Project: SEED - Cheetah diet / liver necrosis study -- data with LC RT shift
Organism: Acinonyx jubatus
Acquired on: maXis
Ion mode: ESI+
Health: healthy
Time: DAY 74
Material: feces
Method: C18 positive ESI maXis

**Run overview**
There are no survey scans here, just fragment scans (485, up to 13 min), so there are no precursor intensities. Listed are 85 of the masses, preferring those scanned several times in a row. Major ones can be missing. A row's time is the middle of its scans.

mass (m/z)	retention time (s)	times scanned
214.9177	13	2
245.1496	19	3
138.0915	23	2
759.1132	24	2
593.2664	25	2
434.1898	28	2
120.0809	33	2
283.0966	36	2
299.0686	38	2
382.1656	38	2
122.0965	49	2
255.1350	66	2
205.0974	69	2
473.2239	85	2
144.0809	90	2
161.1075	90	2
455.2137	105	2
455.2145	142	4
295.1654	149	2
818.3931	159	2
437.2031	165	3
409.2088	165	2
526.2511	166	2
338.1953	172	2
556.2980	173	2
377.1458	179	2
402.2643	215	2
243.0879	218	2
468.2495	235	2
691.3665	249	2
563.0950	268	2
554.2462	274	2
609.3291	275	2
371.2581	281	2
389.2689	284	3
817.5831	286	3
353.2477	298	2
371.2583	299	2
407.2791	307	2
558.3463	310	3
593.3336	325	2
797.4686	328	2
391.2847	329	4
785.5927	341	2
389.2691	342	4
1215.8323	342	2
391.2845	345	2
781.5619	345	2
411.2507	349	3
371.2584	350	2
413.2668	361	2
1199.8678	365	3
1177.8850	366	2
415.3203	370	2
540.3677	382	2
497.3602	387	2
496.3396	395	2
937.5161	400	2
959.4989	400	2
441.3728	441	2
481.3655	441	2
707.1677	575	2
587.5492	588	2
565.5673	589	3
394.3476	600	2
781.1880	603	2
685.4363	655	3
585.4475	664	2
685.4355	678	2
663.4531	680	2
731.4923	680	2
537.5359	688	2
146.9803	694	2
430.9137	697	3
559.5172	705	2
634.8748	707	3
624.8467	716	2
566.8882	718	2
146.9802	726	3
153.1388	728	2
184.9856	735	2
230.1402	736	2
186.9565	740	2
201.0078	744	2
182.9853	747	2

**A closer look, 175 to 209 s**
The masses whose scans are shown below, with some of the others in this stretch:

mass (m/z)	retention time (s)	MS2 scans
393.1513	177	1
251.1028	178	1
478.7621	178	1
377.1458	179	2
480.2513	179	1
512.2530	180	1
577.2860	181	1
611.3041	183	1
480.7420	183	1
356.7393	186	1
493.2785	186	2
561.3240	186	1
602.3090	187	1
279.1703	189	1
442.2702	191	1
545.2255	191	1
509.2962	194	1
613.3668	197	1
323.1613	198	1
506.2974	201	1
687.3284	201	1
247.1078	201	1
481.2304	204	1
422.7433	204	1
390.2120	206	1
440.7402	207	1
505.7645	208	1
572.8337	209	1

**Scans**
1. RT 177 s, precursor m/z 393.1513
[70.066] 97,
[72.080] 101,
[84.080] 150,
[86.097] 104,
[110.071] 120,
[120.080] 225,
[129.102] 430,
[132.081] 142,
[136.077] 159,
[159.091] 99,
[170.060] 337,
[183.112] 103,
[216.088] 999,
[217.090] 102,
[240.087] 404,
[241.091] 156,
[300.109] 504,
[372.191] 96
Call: [M+H]+ of C16H20N6O6; best candidate, uncertain: COC(=O)NC(C(=O)OC)C(O)Cc1c(C)nc2n(C)c3nc[nH]c3c(=O)n12. Estimated probability 0.52.
Peaks: 72.080 C4H10N+; 84.080 C5H10N+; 86.097 C5H12N+; 110.071 C5H8N3+; 120.080 C8H10N+; 129.102 C6H13N2O+; 132.081 C9H10N+; 136.077 C8H10NO+; 170.060 C11H8NO+; 183.112 C9H15N2O2+; 240.087 C11H14NO5+ (C5H7N5O lost); 300.109 C14H14N5O3+ (C2H7NO3 lost)
Ranked candidates for C16H20N6O6 [M+H]+: COC(=O)NC(C(=O)OC)C(O)Cc1c(C)nc2n(C)c3nc[nH]c3c(=O)n12 52%; something else 48%

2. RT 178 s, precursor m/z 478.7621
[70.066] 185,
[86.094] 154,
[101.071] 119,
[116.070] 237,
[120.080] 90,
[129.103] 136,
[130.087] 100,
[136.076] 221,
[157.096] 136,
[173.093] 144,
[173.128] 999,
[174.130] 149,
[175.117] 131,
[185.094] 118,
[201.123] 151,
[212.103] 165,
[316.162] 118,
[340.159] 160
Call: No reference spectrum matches. No confident formula. Fragments with one fitting formula: 173.128 C8H17N2O2+, 173.093 C7H13N2O3+, 136.076 C8H10NO+, 130.087 C6H12NO2+, 101.071 C4H9N2O+, 70.066 C4H8N+. Often a marker: 136.076 (tyrosine immonium), 70.066 (proline immonium); isomers are possible.

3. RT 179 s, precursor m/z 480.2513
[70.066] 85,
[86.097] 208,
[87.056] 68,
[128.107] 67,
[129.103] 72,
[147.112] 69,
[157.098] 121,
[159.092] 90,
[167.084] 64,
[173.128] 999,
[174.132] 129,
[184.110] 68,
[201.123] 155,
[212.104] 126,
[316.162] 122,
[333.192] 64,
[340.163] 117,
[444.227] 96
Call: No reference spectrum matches. No confident formula. Fragments with one fitting formula: 173.128 C8H17N2O2+, 87.056 C3H7N2O+, 86.097 C5H12N+. Often a marker: 86.097 (leucine or isoleucine immonium); isomers are possible.

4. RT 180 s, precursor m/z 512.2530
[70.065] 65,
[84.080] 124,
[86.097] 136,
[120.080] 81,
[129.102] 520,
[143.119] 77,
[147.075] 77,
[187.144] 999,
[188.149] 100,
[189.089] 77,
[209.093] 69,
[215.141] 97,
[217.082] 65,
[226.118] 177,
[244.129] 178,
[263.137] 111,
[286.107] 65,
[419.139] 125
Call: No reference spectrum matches. No confident formula. Fragments with one fitting formula: 129.102 C6H13N2O+, 86.097 C5H12N+, 70.065 C4H8N+.

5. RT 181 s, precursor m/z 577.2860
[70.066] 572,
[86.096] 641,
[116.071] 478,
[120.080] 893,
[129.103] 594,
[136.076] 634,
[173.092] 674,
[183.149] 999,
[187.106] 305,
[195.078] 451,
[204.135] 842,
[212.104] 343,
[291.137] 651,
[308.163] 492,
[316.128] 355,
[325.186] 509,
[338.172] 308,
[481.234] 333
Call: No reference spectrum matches. No confident formula. Fragments with one fitting formula: 136.076 C8H10NO+, 116.071 C5H10NO2+, 86.096 C5H12N+, 70.066 C4H8N+. Often a marker: 136.076 (tyrosine immonium), 86.096 (leucine or isoleucine immonium), 70.066 (proline immonium); isomers are possible.

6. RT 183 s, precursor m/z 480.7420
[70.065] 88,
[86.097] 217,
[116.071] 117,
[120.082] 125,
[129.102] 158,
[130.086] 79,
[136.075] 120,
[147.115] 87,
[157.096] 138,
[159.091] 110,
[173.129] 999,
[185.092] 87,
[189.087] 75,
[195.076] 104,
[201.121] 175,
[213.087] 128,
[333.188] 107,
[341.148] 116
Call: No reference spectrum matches. No confident formula. Fragments with one fitting formula: 173.129 C8H17N2O2+, 130.086 C6H12NO2+, 129.102 C6H13N2O+, 116.071 C5H10NO2+, 86.097 C5H12N+, 70.065 C4H8N+. Often a marker: 86.097 (leucine or isoleucine immonium); isomers are possible.

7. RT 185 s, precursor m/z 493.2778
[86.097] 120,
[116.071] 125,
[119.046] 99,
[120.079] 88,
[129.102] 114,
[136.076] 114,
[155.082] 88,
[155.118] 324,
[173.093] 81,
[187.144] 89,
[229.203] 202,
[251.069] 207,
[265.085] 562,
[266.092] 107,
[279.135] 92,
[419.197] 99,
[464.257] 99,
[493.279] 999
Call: Ion formula probably C23H37N6O6+. Another ion of the same compound would help confirm this. Estimated probability 0.71.
Peaks: 86.097 C5H12N+; 116.071 C5H10NO2+; 129.102 C6H13N2O+; 136.076 C8H10NO+; 155.082 C7H11N2O2+; 155.118 C8H15N2O+; 173.093 C7H13N2O3+; 187.144 C9H19N2O2+; 229.203 C11H25N4O+; 251.069 C14H9N3O2+•; 265.085 C15H11N3O2+•; 266.092 C13H10N6O+•; 279.135 C14H19N2O4+; 493.279 precursor

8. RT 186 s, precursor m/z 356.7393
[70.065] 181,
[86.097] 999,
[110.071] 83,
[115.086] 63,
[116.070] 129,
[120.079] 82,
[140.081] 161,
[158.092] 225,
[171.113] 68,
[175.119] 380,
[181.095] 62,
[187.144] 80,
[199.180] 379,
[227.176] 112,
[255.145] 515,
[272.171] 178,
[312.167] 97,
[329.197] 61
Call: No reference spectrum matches. No confident formula. Fragments with one fitting formula: 110.071 C5H8N3+, 86.097 C5H12N+, 70.065 C4H8N+. Often a marker: 86.097 (leucine or isoleucine immonium), 70.065 (proline immonium); isomers are possible.

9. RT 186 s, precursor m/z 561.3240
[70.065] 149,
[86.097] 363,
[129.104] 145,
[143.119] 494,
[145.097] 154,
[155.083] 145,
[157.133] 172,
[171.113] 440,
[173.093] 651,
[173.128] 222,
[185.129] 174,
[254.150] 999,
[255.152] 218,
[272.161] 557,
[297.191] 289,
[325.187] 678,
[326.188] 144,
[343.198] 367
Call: Ion formula probably C24H45N6O9+. Estimated probability 0.69.
Peaks: 70.065 C4H8N+; 86.097 C5H12N+; 143.119 C7H15N2O+; 145.097 C6H13N2O2+; 171.113 C8H15N2O2+; 173.093 C7H13N2O3+; 185.129 C9H17N2O2+; 254.150 C12H20N3O3+; 272.161 C12H22N3O4+; 297.191 C13H29O7+; 343.198 C15H27N4O5+

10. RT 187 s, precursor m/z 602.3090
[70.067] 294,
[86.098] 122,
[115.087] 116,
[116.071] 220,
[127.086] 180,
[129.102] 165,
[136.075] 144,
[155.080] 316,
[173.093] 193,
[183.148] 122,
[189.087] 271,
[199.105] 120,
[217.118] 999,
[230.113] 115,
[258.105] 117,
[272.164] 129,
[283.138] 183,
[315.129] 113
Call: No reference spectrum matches. No confident formula. Fragments with one fitting formula: 116.071 C5H10NO2+, 115.087 C5H11N2O+.

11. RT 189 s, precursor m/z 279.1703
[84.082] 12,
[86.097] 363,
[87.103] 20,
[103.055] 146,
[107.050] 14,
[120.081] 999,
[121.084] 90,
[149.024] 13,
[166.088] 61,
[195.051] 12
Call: Tentatively H-Phe-Leu-OH, CC(C)CC(NC(=O)C(N)Cc1ccccc1)C(=O)O or a related isomer (C15H22N2O3, [M+H]+). Estimated probability 0.55. Class: Carboxylic acids and derivatives.
Peaks: 86.097 C5H12N+ (C10H11NO3 lost); 103.055 C8H7+ (C7H16N2O3 lost); 120.081 C8H10N+ (C7H13NO3 lost)

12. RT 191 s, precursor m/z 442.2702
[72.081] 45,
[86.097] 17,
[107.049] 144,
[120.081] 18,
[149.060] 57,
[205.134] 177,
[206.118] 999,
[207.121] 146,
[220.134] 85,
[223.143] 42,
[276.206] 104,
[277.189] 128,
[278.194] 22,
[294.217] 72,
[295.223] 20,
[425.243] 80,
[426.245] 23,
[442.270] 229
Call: Ion C25H36N3O4+, likely [M+H]+ of C25H35N3O4; structure open. Estimated probability 0.87. Class: Phenols.
Peaks: 72.081 C4H10N+; 107.049 C7H7O+; 149.060 C9H9O2+; 205.134 C12H17N2O+; 206.118 C12H16NO2+; 220.134 C13H18NO2+; 276.206 C16H26N3O+ (C9H10O3 lost); 425.243 C25H33N2O4+ (NH3 lost); 442.270 precursor
Ranked candidates for C25H35N3O4 [M+H]+: NCCCCN(CCCNC(=O)CCc1ccc(O)cc1)C(=O)CCc1ccc(O)cc1 (in silico) 11%; O=C(CCc1ccc(O)cc1)NCCCCNCCCNC(=O)CCc1ccc(O)cc1 (in silico) 5%; something else 84%

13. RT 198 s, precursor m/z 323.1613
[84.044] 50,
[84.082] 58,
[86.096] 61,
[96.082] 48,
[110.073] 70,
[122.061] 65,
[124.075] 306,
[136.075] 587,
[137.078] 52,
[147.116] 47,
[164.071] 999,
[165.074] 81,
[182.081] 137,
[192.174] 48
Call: Ion formula probably C16H23N2O5+. Estimated probability 0.51.
Peaks: 84.044 C4H6NO+; 84.082 C5H10N+; 86.096 C5H12N+; 96.082 C6H10N+; 124.075 C7H10NO+ (C9H13NO4 lost); 136.075 C8H10NO+ (C8H13NO4 lost); 164.071 C9H10NO2+ (C7H13NO3 lost); 182.081 C9H12NO3+ (C7H11NO2 lost); 192.174 C13H22N+ (C3HNO5 lost)

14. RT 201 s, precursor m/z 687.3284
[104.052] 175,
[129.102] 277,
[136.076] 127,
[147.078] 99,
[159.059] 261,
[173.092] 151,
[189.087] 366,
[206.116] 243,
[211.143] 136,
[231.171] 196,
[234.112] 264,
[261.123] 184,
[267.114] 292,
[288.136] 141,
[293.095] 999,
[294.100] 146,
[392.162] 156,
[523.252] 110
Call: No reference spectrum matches. No confident formula. Fragments with one fitting formula: 173.092 C7H13N2O3+, 136.076 C8H10NO+.

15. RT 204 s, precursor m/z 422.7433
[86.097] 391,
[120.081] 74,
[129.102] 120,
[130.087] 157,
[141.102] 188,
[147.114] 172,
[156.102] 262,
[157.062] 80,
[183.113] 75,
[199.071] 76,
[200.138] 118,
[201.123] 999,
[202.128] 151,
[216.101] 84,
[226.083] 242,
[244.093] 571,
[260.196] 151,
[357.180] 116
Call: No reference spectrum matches. No confident formula. Fragments with one fitting formula: 156.102 C8H14NO2+, 130.087 C6H12NO2+, 129.102 C6H13N2O+, 120.081 C8H10N+, 86.097 C5H12N+. Often a marker: 86.097 (leucine or isoleucine immonium); isomers are possible.

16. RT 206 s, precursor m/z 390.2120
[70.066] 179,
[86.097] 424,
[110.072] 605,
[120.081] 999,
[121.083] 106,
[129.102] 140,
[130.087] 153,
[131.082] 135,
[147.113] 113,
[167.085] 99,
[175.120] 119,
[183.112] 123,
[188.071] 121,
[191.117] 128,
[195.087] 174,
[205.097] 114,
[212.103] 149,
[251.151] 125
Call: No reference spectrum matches. No confident formula. Fragments with one fitting formula: 147.113 C6H15N2O2+, 129.102 C6H13N2O+, 120.081 C8H10N+, 110.072 C5H8N3+, 86.097 C5H12N+, 70.066 C4H8N+. Often a marker: 120.081 (phenylalanine immonium), 110.072 (histidine immonium), 86.097 (leucine or isoleucine immonium); isomers are possible.

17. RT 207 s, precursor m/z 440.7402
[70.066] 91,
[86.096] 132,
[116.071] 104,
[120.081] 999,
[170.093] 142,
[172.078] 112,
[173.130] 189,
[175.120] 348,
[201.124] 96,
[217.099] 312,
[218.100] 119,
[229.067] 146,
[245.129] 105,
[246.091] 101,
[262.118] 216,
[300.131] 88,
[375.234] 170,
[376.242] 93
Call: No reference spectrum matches. No confident formula. Fragments with one fitting formula: 170.093 C7H12N3O2+, 120.081 C8H10N+, 86.096 C5H12N+. Often a marker: 120.081 (phenylalanine immonium); isomers are possible.

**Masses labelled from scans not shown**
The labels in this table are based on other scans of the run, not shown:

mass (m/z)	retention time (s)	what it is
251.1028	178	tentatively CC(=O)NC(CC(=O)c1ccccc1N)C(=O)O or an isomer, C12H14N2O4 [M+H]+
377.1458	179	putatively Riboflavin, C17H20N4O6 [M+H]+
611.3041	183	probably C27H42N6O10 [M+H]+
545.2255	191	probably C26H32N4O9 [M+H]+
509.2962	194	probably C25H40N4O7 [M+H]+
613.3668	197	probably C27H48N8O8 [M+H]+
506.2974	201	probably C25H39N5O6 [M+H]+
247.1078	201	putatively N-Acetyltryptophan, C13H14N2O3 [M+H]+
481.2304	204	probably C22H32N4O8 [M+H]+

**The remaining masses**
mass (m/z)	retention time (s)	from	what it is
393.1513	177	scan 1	tentatively COC(=O)NC(C(=O)OC)C(O)Cc1c(C)nc2n(C)c3nc[nH]c3c(=O)n12, C16H20N6O6 [M+H]+
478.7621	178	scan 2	unknown
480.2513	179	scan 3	unknown
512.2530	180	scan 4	unknown
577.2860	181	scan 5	unknown
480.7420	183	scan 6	unknown
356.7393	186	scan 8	unknown
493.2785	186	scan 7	tentatively C23H37N6O6+
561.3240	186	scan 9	tentatively C24H45N6O9+
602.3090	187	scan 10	unknown
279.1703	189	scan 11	tentatively H-Phe-Leu-OH or an isomer, C15H22N2O3 [M+H]+
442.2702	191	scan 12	probably C25H35N3O4 [M+H]+
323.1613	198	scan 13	tentatively C16H23N2O5+
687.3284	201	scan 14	unknown
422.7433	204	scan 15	unknown
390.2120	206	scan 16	unknown
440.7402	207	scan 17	unknown
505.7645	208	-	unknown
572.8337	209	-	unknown